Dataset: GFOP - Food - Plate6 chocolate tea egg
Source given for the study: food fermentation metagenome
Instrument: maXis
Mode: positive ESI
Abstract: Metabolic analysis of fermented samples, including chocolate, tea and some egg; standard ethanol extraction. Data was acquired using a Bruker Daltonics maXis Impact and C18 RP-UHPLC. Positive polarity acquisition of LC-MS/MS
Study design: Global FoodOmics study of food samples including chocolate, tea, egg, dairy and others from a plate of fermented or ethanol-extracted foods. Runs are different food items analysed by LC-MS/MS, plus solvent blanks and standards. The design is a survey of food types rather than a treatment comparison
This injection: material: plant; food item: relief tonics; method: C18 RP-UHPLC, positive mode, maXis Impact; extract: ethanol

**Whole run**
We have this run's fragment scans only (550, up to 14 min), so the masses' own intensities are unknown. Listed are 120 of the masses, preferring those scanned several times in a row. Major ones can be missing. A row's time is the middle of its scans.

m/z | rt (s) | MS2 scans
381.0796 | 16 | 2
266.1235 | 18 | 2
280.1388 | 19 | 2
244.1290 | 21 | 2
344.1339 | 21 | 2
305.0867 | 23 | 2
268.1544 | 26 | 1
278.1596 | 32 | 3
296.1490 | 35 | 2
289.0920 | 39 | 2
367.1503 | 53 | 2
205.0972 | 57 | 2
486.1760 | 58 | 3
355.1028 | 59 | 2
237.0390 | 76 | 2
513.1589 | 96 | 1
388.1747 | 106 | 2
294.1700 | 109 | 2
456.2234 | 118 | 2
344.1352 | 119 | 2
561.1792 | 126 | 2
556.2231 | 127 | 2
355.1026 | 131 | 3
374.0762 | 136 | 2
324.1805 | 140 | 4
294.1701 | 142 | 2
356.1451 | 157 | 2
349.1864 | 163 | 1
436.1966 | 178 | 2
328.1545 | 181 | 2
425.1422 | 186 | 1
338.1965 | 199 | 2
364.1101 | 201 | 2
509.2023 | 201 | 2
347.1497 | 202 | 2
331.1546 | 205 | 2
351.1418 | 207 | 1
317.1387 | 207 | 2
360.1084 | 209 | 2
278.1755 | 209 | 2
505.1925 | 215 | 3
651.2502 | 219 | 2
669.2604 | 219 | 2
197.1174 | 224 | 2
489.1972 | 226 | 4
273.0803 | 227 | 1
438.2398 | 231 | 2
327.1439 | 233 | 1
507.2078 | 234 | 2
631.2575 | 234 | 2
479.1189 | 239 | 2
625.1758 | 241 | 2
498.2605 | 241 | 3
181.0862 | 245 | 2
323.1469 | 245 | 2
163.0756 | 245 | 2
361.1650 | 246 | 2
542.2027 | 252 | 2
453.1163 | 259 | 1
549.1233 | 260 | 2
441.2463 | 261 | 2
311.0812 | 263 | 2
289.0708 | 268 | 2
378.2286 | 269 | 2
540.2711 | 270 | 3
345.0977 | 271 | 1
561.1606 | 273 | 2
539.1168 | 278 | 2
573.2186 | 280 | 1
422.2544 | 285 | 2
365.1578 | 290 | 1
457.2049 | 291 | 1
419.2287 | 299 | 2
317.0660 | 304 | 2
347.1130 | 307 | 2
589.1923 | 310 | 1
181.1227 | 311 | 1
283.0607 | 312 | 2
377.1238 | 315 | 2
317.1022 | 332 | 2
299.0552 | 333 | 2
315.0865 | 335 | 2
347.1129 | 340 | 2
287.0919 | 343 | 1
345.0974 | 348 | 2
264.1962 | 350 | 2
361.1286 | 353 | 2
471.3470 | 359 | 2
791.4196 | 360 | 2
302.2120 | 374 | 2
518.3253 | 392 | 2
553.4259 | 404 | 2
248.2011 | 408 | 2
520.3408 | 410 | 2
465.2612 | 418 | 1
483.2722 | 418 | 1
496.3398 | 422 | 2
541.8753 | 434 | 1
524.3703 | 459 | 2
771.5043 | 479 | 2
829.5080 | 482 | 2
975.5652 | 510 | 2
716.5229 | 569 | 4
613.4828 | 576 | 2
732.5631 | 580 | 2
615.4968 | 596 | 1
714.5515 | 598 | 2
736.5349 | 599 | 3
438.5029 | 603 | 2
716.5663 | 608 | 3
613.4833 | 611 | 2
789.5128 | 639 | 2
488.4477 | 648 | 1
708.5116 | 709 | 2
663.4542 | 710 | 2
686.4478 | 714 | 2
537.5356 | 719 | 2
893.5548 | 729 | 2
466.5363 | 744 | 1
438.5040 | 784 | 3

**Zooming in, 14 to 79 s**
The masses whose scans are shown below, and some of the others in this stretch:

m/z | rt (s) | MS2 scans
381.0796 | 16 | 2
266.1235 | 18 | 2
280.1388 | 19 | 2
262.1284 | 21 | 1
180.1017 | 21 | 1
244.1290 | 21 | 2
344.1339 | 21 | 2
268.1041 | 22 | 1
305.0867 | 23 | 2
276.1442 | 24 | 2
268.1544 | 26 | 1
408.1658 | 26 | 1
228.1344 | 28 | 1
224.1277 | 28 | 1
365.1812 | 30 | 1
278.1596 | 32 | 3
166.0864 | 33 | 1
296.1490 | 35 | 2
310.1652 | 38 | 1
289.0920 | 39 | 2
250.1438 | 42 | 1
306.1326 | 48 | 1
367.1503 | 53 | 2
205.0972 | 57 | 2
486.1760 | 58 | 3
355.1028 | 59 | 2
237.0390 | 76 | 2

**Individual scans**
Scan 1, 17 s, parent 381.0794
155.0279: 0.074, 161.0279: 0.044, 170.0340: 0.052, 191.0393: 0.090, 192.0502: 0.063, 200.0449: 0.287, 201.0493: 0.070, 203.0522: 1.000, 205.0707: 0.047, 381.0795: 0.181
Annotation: Ion formula C15H18NaO10+; adduct and structure open. A better scan would help confirm this. Confidence 0.96.
Peak formulas, by exact mass: 381.0795 precursor; 205.0707 C8H13O6+; 203.0522 C6H12NaO6+; 200.0449 C10H9NaO3+•

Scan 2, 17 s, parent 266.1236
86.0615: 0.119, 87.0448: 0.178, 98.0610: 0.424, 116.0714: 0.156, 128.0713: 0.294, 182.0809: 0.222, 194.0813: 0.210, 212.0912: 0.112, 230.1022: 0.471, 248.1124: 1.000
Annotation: C10H20NO7+; most likely C10H19NO7 as [M+H]+. No structure assigned. Confidence 0.97. Class: Carboxylic acids and derivatives.
Ranked candidates for C10H19NO7 [M+H]+: 1-[(3-carboxypropyl)amino]-1-deoxy-fructofuranose, O=C(O)CCCNCC1(O)OC(CO)C(O)C1O (0.30); O=C(O)CCCNCC1(O)OCC(O)C(O)C1O (0.09); O=C(O)CCCNC1C(O)OC(CO)C(O)C1O (0.06); O=C(O)CCCNCC(=O)C(O)C(O)C(O)CO (0.04); O=C(O)CCCNCC1OC(O)(CO)C(O)C1O (0.03); none of these (0.48)
Peak formulas, by exact mass: 248.1124 C10H18NO6+ (H2O lost); 230.1022 C10H16NO5+ (2 H2O lost); 212.0912 C10H14NO4+ (3 H2O lost); 194.0813 C10H12NO3+; 182.0809 C9H12NO3+; 128.0713 C6H10NO2+; 116.0714 C5H10NO2+; 98.0610 C5H8NO+; 87.0448 C4H7O2+

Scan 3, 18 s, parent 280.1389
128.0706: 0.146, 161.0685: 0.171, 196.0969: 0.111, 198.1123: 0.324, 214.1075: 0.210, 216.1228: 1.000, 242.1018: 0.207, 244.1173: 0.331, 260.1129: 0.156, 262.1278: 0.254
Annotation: C11H22NO7+; most likely C11H21NO7 as [M+H]+. No structure assigned. Confidence 0.97. Class: Carboxylic acids and derivatives.
Ranked candidates for C11H21NO7 [M+H]+: CC(C)C(NCC(=O)C(O)C(O)C(O)CO)C(=O)O (0.22); N-(1-Deoxy-1-fructosyl)valine, CC(C)C(NCC1(O)OC(CO)C(O)C1O)C(=O)O (0.20); N-(1-deoxy-fructopyranos-1-yl)-valine betaine, CC(C)C(NCC1(O)OCC(O)C(O)C1O)C(=O)O (0.19); CC(C)C(NC(C=O)C(O)C(O)C(O)CO)C(=O)O (0.08); none of these (0.31)
Peak formulas, by exact mass: 262.1278 C11H20NO6+ (H2O lost); 244.1173 C11H18NO5+ (2 H2O lost); 216.1228 C10H18NO4+ (CH2O2 + H2O lost); 214.1075 C10H16NO4+; 198.1123 C10H16NO3+; 196.0969 C10H14NO3+; 128.0706 C6H10NO2+

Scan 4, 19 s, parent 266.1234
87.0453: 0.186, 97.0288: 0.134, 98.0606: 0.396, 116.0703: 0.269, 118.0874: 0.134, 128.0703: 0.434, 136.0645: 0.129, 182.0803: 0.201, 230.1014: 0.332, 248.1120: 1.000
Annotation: C10H20NO7+; most likely C10H19NO7 as [M+H]+. No structure assigned.

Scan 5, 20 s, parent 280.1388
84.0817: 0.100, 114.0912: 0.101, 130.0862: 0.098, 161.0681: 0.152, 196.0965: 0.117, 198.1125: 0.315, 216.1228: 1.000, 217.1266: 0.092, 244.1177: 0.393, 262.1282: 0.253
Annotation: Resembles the [M+H]+ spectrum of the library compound (CC(C)(C)C(N)C(=O)OCC(=O)C(O)C(O)C(O)CO, m/z 294.1547); the precursor differs by -CH2. Formula C11H21NO7, [M+H]+. The formula is firmer than the structure.
Peak formulas, by exact mass: 262.1282 C11H20NO6+ (H2O lost); 244.1177 C11H18NO5+ (2 H2O lost); 216.1228 C10H18NO4+ (CH2O2 + H2O lost); 198.1125 C10H16NO3+; 196.0965 C10H14NO3+; 130.0862 C6H12NO2+; 114.0912 C6H12NO+; 84.0817 C5H10N+

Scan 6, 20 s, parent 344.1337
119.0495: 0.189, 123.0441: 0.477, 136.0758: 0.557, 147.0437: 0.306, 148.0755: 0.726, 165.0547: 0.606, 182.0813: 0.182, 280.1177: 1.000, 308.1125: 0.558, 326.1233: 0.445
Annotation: [M+H]+ of C15H21NO8; probably N-Fructosyl tyrosine, O=C(O)C(Cc1ccc(O)cc1)NCC1(O)OC(CO)C(O)C1O or a near isomer. Confidence 0.81. Class: Carboxylic acids and derivatives.
Ranked candidates for C15H21NO8 [M+H]+: N-(1-deoxy-fructopyranos-1-yl)-tyrosine betaine, O=C(O)C(Cc1ccc(O)cc1)NCC1(O)OCC(O)C(O)C1O (0.16); N-Fructosyl tyrosine, O=C(O)C(Cc1ccc(O)cc1)NCC1(O)OC(CO)C(O)C1O (0.16); O=C(O)C(Cc1ccc(O)cc1)NCC(=O)C(O)C(O)C(O)CO (0.04); none of these (0.64)
Peak formulas, by exact mass: 326.1233 C15H20NO7+ (H2O lost); 308.1125 C15H18NO6+ (2 H2O lost); 280.1177 C14H18NO5+ (CH2O2 + H2O lost); 182.0813 C9H12NO3+; 165.0547 C9H9O3+; 148.0755 C9H10NO+; 147.0437 C9H7O2+; 136.0758 C8H10NO+; 123.0441 C7H7O2+; 119.0495 C8H7O+

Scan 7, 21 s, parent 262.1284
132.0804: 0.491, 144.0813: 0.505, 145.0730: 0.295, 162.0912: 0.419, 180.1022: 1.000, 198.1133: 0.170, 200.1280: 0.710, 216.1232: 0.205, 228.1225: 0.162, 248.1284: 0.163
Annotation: Tentative composition C11H20NO6+. Confidence 0.83. Class: Carboxylic acids and derivatives.
Peak formulas, by exact mass: 216.1232 C10H18NO4+ (CH2O2 lost); 200.1280 C10H18NO3+ (CH2O3 lost); 198.1133 C10H16NO3+ (CH2O2 + H2O lost); 180.1022 C10H14NO2+; 162.0912 C10H12NO+; 144.0813 C10H10N+; 132.0804 C9H10N+

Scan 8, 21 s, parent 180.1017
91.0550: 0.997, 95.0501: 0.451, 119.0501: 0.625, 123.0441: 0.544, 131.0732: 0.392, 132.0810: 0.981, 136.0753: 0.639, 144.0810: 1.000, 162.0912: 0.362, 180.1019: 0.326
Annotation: C10H14NO2+; most likely C10H13NO2 as [M+H]+. No structure assigned. Confidence 0.92.
Peak formulas, by exact mass: 180.1019 precursor; 162.0912 C10H12NO+ (H2O lost); 144.0810 C10H10N+ (2 H2O lost); 136.0753 C8H10NO+ (C2H4O lost); 132.0810 C9H10N+ (CH4O2 lost); 131.0732 C9H9N+•; 123.0441 C7H7O2+ (C3H7N lost); 119.0501 C8H7O+ (C2H7NO lost); 95.0501 C6H7O+ (C4H7NO lost); 91.0550 C7H7+ (C3H7NO2 lost)

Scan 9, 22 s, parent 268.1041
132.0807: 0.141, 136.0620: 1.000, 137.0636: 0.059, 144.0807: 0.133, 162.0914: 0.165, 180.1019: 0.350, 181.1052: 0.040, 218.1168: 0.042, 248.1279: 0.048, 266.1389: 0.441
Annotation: [M+H]+ of C10H13N5O4; a weak lead is Adenosine, Nc1ncnc2c1ncn2C1OC(CO)C(O)C1O or something close to it. Confidence 0.56.
Ranked candidates for C10H13N5O4 [M+H]+: Adenosine, Nc1ncnc2c1ncn2C1OC(CO)C(O)C1O (0.23); 2-(hydroxymethyl)-5-(2-imino-1H-purin-9-yl)oxolane-3,4-diol, N=c1nc2c(c[nH]1)ncn2C1OC(CO)C(O)C1O (0.06); none of these (0.71)
Peak formulas, by exact mass: 136.0620 C5H6N5+

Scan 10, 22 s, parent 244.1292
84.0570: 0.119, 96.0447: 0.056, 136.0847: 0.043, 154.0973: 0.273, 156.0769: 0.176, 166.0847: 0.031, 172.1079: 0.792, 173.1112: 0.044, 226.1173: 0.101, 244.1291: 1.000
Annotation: Tentative formulas, best first: C10H18N3O4+, score 0.94. If right, neutral C10H17N3O4, [M+H]+. If C10H18N3O4+: peaks explained: 172.1079 C7H14N3O2+, 156.0769 C6H10N3O2+, 154.0973 C7H12N3O+, 96.0447 C5H6NO+. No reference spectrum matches.

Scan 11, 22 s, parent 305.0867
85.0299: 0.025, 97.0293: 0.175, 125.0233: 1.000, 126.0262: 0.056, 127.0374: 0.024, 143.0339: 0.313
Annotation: C12H17O9+; most likely C12H16O9 as [M+H]+. No structure assigned. Confidence 0.98.
Peak formulas, by exact mass: 143.0339 C6H7O4+; 125.0233 C6H5O3+; 97.0293 C5H5O2+

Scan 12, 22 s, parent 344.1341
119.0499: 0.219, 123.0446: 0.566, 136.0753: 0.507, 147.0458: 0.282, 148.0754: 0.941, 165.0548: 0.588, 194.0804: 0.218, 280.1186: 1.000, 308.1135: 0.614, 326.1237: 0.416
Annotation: [M+H]+ of C15H21NO8; probably N-Fructosyl tyrosine, O=C(O)C(Cc1ccc(O)cc1)NCC1(O)OC(CO)C(O)C1O or a near isomer. Confidence 0.81. Class: Carboxylic acids and derivatives.
Ranked candidates for C15H21NO8 [M+H]+: N-(1-deoxy-fructopyranos-1-yl)-tyrosine betaine, O=C(O)C(Cc1ccc(O)cc1)NCC1(O)OCC(O)C(O)C1O (0.16); N-Fructosyl tyrosine, O=C(O)C(Cc1ccc(O)cc1)NCC1(O)OC(CO)C(O)C1O (0.16); O=C(O)C(Cc1ccc(O)cc1)NCC(=O)C(O)C(O)C(O)CO (0.04); none of these (0.64)
Peak formulas, by exact mass: 326.1237 C15H20NO7+ (H2O lost); 308.1135 C15H18NO6+ (2 H2O lost); 280.1186 C14H18NO5+ (CH2O2 + H2O lost); 165.0548 C9H9O3+; 148.0754 C9H10NO+; 136.0753 C8H10NO+; 123.0446 C7H7O2+; 119.0499 C8H7O+

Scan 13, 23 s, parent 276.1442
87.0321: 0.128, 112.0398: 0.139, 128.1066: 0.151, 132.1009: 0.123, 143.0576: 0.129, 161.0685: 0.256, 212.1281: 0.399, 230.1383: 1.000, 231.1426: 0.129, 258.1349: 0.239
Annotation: Ion formula C12H22NO6+; adduct and structure open. Confidence 1.00. Class: Carboxylic acids and derivatives.
Ranked candidates for C12H23NO7 [M+H-H2O]+: CC(C)CC(NCC(=O)C(O)C(O)C(O)CO)C(=O)O (0.18); CC(C)CC(NC(C=O)C(O)C(O)C(O)CO)C(=O)O (0.16); none of these (0.66)
Peak formulas, by exact mass: 258.1349 C12H20NO5+ (H2O lost); 230.1383 C11H20NO4+ (CH2O2 lost); 212.1281 C11H18NO3+ (CH2O2 + H2O lost); 128.1066 C7H14NO+; 112.0398 C5H6NO2+

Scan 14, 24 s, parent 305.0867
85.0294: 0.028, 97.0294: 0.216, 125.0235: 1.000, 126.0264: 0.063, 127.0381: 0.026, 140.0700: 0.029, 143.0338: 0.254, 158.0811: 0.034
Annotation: Tentative composition C12H17O9+. This spectrum alone may not be enough to confirm it. Confidence 0.67.
Peak formulas, by exact mass: 143.0338 C6H7O4+; 125.0235 C6H5O3+; 97.0294 C5H5O2+

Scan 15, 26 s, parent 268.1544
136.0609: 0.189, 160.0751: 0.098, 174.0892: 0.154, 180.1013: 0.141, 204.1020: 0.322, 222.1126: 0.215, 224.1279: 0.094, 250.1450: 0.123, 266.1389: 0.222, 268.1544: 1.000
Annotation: C14H22NO4+; most likely C14H21NO4 as [M+H]+. No structure assigned. Confidence 0.82.
Peak formulas, by exact mass: 268.1544 precursor; 250.1450 C14H20NO3+ (H2O lost); 224.1279 C12H18NO3+ (C2H4O lost); 222.1126 C12H16NO3+ (C2H6O lost); 204.1020 C12H14NO2+; 180.1013 C10H14NO2+ (C4H8O2 lost); 136.0609 C4H10NO4+

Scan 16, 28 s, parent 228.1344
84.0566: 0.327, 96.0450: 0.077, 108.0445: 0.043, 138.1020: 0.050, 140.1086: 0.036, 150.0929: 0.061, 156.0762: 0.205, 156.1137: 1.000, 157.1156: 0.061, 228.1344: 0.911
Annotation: Low-mass fragments fit 156.1137 C7H14N3O+, 96.0450 C5H6NO+. Tentative formulas, best first: C10H18N3O3+, score 0.50. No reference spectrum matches.

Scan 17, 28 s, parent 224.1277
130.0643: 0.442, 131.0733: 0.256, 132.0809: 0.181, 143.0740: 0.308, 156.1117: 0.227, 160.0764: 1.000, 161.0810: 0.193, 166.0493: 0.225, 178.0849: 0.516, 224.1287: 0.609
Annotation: Neutral losses: C2H6O to 178.0849. Low-mass fragments fit 132.0809 C9H10N+. No formula scored well. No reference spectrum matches.

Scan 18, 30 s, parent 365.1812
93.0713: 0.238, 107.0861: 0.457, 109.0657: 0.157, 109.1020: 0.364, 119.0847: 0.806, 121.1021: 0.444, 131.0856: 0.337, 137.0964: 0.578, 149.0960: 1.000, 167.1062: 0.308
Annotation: C16H29O9+; most likely C16H28O9 as [M+H]+. No structure assigned. Confidence 0.77.
Peak formulas, by exact mass: 167.1062 C10H15O2+; 149.0960 C10H13O+; 137.0964 C9H13O+; 131.0856 C10H11+; 121.1021 C9H13+; 119.0847 C9H11+; 109.1020 C8H13+; 109.0657 C7H9O+; 107.0861 C8H11+

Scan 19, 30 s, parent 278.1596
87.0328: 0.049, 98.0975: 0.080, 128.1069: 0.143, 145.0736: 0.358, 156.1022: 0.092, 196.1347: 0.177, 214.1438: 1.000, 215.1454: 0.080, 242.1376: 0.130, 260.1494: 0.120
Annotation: Neutral losses: H2O to 260.1494, 2 H2O to 242.1376, CH2O2 + H2O to 214.1438. Tentative formulas, best first: C12H24NO6+, score 0.83. If right, neutral C12H23NO6, [M+H]+. If C12H24NO6+: peaks explained: 260.1494 C12H22NO5+, 214.1438 C11H20NO3+, 156.1022 C8H14NO2+, 128.1069 C7H14NO+, 98.0975 C6H12N+. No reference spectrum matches.

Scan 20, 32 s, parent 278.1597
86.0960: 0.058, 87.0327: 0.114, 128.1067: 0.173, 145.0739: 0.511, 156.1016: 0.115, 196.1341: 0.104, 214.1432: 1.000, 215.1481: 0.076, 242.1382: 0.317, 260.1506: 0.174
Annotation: C12H24NO6+; most likely C12H23NO6 as [M+H]+. No structure assigned. Confidence 0.99.
Peak formulas, by exact mass: 242.1382 C12H20NO4+ (2 H2O lost); 214.1432 C11H20NO3+ (CH2O2 + H2O lost); 196.1341 C11H18NO2+; 156.1016 C8H14NO2+; 128.1067 C7H14NO+; 86.0960 C5H12N+

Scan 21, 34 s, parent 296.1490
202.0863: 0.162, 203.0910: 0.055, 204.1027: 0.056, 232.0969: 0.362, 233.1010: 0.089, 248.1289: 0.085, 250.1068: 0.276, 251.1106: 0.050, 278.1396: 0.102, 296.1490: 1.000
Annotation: Neutral losses: H2O to 278.1396, C2H6O to 250.1068. No formula scored well. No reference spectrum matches.

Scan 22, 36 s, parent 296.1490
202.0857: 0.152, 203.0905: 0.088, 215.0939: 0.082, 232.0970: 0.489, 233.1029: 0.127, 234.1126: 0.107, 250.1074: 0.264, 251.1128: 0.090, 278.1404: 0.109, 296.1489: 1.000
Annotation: Neutral losses: C2H6O to 250.1074. No formula scored well. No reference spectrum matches.

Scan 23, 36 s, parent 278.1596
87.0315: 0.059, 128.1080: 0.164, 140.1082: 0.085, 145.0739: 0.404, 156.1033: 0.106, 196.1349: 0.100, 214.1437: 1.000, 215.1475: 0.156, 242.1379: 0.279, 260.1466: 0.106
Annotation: Tentative composition C12H24NO6+. This spectrum alone may not be enough to confirm it. Confidence 0.59.
Peak formulas, by exact mass: 214.1437 C11H20NO3+ (CH2O2 + H2O lost); 128.1080 C7H14NO+

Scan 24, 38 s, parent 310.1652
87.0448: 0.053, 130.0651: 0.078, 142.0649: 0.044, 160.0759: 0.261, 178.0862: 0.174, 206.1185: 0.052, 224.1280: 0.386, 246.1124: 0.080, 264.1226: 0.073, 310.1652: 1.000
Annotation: The ion is best explained as C16H24NO5+.
Peak formulas, by exact mass: 310.1652 precursor; 264.1226 C14H18NO4+ (C2H6O lost); 246.1124 C14H16NO3+; 224.1280 C12H18NO3+ (C4H6O2 lost); 206.1185 C12H16NO2+; 178.0862 C10H12NO2+; 160.0759 C10H10NO+; 142.0649 C10H8N+; 130.0651 C9H8N+; 87.0448 C4H7O2+

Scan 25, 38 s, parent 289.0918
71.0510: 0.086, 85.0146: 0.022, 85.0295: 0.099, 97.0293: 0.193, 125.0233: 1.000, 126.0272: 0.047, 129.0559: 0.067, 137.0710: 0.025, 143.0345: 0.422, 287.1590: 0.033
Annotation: Neutral losses: C6H10O4 to 143.0345. Low-mass fragments fit 143.0345 C6H7O4+, 125.0233 C6H5O3+. Tentative formulas, best first: C12H17O8+, score 0.46. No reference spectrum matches.

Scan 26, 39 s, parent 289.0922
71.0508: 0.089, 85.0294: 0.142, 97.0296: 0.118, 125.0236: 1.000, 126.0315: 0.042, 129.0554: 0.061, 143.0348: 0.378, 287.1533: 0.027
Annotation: C12H17O8+; most likely C12H16O8 as [M+H]+. No structure assigned. Confidence 0.98.
Peak formulas, by exact mass: 143.0348 C6H7O4+; 129.0554 C6H9O3+; 125.0236 C6H5O3+; 85.0294 C4H5O2+

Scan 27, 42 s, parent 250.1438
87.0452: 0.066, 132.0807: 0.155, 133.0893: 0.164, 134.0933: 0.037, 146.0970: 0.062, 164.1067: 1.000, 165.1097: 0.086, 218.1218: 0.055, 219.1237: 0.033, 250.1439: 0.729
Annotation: Ion formula C14H20NO3+; adduct and structure open. Confidence 0.95.
Peak formulas, by exact mass: 250.1439 precursor; 164.1067 C10H14NO+ (C4H6O2 lost); 146.0970 C10H12N+; 133.0893 C9H11N+•; 132.0807 C9H10N+

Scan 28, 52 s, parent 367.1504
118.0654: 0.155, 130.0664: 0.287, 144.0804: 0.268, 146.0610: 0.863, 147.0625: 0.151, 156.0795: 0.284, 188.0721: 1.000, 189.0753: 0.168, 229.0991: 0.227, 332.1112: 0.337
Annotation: Tentative composition C17H23N2O7+. This spectrum alone may not be enough to confirm it.

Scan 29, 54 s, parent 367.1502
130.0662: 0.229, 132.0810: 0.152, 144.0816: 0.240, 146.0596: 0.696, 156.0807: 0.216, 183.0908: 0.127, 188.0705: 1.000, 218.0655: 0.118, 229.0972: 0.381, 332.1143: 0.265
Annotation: Likely 1-beta-D-Glucopyranosyl-L-tryptophan, NC(Cc1cn(C2OC(CO)C(O)C(O)C2O)c2ccccc12)C(=O)O (C17H22N2O7, [M+H]+). Confidence 0.71. Class: Nucleoside and nucleotide analogues.
Ranked candidates for C17H22N2O7 [M+H]+: 1-beta-D-Glucopyranosyl-L-tryptophan, NC(Cc1cn(C2OC(CO)C(O)C(O)C2O)c2ccccc12)C(=O)O (0.71); Tryptophan 2-C-mannoside, NC(Cc1c(C2OC(CO)C(O)C(O)C2O)[nH]c2ccccc12)C(=O)O (0.09); none of these (0.20)
Peak formulas, by exact mass: 229.0972 C13H13N2O2+; 218.0655 C8H12NO6+; 188.0705 C11H10NO2+; 156.0807 C11H10N+; 146.0596 C9H8NO+; 144.0816 C10H10N+; 132.0810 C9H10N+; 130.0662 C9H8N+ indolylmethyl (quinolinium)

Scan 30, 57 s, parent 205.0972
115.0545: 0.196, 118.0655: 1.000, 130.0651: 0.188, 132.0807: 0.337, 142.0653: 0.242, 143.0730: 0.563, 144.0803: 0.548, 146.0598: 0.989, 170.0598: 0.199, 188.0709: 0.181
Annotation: [M+H]+, C11H12N2O2, NC(Cc1c[nH]c2ccccc12)C(=O)O, Tryptophan [level 2].
Peak formulas, by exact mass: 188.0709 C11H10NO2+ (NH3 lost); 170.0598 C11H8NO+ (H2O + NH3 lost); 146.0598 C9H8NO+ (C2H5NO lost); 144.0803 C10H10N+ (CH3NO2 lost); 143.0730 C10H9N+•; 142.0653 C10H8N+ (CH5NO2 lost); 132.0807 C9H10N+ from *Cc1c[nH]c2ccccc12; 130.0651 C9H8N+ indolylmethyl (quinolinium); 118.0655 C8H8N+ from *c1c[nH]c2ccccc12; 115.0545 C9H7+ (C2H6N2O2 lost)

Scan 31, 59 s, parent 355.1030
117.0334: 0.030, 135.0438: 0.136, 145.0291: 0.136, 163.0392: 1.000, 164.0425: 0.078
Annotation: Neutral formula C16H18O9 ([M+H]+); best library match Chlorogenic Acid, SMILES O=C(C=Cc1ccc(O)c(O)c1)OC1CC(O)(C(=O)O)CC(O)C1O. Ambiguous: Cryptochlorogenic acid (O=C(C=Cc1ccc(O)c(O)c1)OC1C(O)CC(O)(C(=O)O)CC1O) fits too. Class: Organic oxygen compounds > Organooxygen compounds.
Peak formulas, by exact mass: 163.0392 C9H7O3+; 145.0291 C9H5O2+; 135.0438 C8H7O2+; 117.0334 C8H5O+

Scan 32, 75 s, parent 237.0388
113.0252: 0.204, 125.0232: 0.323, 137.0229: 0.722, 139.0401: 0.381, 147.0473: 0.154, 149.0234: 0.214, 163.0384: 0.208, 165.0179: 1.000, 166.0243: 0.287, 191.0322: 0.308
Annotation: Neutral losses: CH2O2 to 191.0322, C2H2O3 to 163.0384. Low-mass fragments fit 125.0232 C6H5O3+. No formula scored well. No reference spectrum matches.

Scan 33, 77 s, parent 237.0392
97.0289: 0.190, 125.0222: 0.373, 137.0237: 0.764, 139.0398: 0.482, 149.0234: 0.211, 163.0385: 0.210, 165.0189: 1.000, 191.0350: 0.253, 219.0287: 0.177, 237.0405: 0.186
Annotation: Tentative composition C11H9O6+. Confidence 0.57.
Ranked candidates for C11H8O6 [M+H]+: O=c1ccoc(Cc2occc(=O)c2O)c1O (in silico) (0.15); none of these (0.85)
Peak formulas, by exact mass: 237.0405 precursor; 219.0287 C11H7O5+ (H2O lost); 191.0350 C10H7O4+ (CH2O2 lost); 165.0189 C8H5O4+ (C3H4O2 lost); 163.0385 C9H7O3+ (C2H2O3 lost); 149.0234 C8H5O3+ (C3H4O3 lost); 139.0398 C7H7O3+ (C4H2O3 lost); 137.0237 C7H5O3+; 97.0289 C5H5O2+

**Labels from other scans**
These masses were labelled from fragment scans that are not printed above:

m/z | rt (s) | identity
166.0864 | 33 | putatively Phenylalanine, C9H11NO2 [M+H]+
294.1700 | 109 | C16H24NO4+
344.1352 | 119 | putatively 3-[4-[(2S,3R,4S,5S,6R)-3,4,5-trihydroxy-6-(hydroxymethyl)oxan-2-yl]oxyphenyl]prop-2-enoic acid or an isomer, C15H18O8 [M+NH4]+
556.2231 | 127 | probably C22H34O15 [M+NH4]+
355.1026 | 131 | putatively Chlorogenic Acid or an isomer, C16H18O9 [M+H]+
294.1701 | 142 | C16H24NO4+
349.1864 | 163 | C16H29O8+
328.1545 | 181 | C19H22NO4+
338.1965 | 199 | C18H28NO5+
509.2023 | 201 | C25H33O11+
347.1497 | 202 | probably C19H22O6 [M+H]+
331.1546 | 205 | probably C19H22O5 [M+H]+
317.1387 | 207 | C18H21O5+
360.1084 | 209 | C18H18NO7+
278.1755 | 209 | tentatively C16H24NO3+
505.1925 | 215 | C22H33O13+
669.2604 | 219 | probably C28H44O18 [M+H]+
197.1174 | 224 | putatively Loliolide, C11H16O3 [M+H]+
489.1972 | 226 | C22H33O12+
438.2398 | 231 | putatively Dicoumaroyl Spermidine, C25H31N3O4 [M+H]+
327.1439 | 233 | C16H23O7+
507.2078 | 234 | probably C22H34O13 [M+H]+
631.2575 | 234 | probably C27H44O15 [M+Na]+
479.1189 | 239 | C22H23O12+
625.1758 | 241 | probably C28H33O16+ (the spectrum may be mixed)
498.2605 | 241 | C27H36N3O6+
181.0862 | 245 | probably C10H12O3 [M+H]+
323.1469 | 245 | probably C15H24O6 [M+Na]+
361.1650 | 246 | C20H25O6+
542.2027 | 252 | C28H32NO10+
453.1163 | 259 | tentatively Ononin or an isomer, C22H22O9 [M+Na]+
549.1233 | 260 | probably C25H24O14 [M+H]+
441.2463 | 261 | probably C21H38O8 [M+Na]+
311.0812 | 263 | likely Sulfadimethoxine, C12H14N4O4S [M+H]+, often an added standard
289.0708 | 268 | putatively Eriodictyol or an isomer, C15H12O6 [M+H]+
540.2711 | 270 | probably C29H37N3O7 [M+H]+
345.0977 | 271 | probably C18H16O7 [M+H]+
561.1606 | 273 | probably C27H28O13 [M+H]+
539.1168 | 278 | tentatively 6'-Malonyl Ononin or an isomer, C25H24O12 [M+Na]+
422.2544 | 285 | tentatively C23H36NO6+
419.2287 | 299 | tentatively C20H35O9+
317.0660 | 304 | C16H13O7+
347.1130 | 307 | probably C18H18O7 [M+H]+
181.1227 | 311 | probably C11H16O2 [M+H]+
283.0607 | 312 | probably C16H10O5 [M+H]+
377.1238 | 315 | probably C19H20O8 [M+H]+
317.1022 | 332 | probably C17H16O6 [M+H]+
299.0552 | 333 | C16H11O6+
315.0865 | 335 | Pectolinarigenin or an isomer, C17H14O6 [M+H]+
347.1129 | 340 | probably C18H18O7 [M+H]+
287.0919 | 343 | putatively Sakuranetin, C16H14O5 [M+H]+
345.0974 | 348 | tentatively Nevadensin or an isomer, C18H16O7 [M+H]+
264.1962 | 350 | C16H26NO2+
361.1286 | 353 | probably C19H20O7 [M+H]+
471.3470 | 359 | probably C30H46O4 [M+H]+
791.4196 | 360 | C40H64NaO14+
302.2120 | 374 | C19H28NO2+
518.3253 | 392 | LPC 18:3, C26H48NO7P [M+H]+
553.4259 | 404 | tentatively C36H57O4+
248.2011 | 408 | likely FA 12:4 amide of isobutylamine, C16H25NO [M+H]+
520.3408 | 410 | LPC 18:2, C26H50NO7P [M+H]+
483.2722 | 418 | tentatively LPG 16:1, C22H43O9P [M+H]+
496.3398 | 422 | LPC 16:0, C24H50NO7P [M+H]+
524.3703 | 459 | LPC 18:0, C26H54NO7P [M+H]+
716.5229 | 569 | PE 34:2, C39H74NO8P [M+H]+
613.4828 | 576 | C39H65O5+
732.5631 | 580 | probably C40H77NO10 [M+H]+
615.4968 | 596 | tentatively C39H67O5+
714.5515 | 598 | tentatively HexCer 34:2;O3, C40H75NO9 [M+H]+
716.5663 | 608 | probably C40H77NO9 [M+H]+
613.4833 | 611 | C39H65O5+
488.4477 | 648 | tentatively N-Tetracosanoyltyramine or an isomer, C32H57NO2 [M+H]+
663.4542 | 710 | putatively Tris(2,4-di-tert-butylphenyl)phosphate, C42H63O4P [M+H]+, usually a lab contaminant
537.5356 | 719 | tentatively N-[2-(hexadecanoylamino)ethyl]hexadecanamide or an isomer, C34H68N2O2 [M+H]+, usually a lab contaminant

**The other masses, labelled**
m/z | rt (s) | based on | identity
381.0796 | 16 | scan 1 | probably C15H18NaO10+
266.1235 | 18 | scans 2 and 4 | probably C10H19NO7 [M+H]+
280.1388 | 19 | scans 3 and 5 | probably C11H21NO7 [M+H]+
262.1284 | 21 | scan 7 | tentatively C11H20NO6+
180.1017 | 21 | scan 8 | probably C10H13NO2 [M+H]+
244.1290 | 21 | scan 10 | unknown
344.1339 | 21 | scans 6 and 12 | likely N-Fructosyl tyrosine or an isomer, C15H21NO8 [M+H]+
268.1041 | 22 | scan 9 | tentatively Adenosine or an isomer, C10H13N5O4 [M+H]+
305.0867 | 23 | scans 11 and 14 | probably C12H16O9 [M+H]+
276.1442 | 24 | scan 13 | C12H22NO6+
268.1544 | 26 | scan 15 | probably C14H21NO4 [M+H]+
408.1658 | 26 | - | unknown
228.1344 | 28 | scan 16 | unknown
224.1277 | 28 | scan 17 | unknown
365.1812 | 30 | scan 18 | probably C16H28O9 [M+H]+
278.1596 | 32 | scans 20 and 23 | probably C12H23NO6 [M+H]+
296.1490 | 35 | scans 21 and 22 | unknown
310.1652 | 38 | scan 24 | C16H24NO5+
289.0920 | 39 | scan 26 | probably C12H16O8 [M+H]+
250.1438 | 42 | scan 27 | C14H20NO3+
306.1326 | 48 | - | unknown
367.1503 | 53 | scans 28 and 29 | likely 1-beta-D-Glucopyranosyl-L-tryptophan, C17H22N2O7 [M+H]+
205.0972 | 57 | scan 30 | putatively Tryptophan, C11H12N2O2 [M+H]+
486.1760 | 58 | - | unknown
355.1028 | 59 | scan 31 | putatively Chlorogenic Acid or an isomer, C16H18O9 [M+H]+
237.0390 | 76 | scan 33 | tentatively C11H9O6+
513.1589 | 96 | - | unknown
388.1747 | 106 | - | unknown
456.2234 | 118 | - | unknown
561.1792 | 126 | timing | probably [M+Na]+ of the molecule that gives 556.2231 (C22H34O15)
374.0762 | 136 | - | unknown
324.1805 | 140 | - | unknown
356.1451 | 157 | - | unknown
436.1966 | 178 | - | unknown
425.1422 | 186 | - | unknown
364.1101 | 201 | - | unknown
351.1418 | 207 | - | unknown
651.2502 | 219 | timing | probably [M+H-H2O]+ of the molecule that gives 669.2604 (C28H44O18)
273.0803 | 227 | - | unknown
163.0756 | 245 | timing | probably [M+H-H2O]+ of the molecule that gives 181.0862 (C10H12O3)
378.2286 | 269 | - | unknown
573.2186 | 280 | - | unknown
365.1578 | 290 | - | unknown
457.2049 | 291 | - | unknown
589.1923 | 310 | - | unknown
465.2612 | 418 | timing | probably [M+H-H2O]+ of the molecule that gives 483.2722 (tentatively LPG 16:1)
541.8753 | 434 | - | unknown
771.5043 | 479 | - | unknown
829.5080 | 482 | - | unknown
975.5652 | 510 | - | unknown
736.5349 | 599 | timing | probably [M+Na]+ of the molecule that gives 714.5515 (tentatively HexCer 34:2;O3)
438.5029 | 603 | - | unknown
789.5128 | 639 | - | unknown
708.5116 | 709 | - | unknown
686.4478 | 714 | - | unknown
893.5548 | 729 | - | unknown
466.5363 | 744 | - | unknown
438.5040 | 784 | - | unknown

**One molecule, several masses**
- At 127 s, 2 masses probably come from one molecule, C22H34O15: 556.2231 [M+NH4]+ and 561.1792 [M+Na]+.
- At 219 s, 2 masses probably come from one molecule, C28H44O18: 669.2604 [M+H]+ and 651.2502 [M+H-H2O]+.
- At 245 s, 2 masses probably come from one molecule, C10H12O3: 181.0862 [M+H]+ and 163.0756 [M+H-H2O]+.
- At 418 s, 2 masses probably come from one molecule, tentatively LPG 16:1 (C22H43O9P): 483.2722 [M+H]+ and 465.2612 [M+H-H2O]+.
- At 598 s, 2 masses probably come from one molecule, tentatively HexCer 34:2;O3 (C40H75NO9): 714.5515 [M+H]+ and 736.5349 [M+Na]+.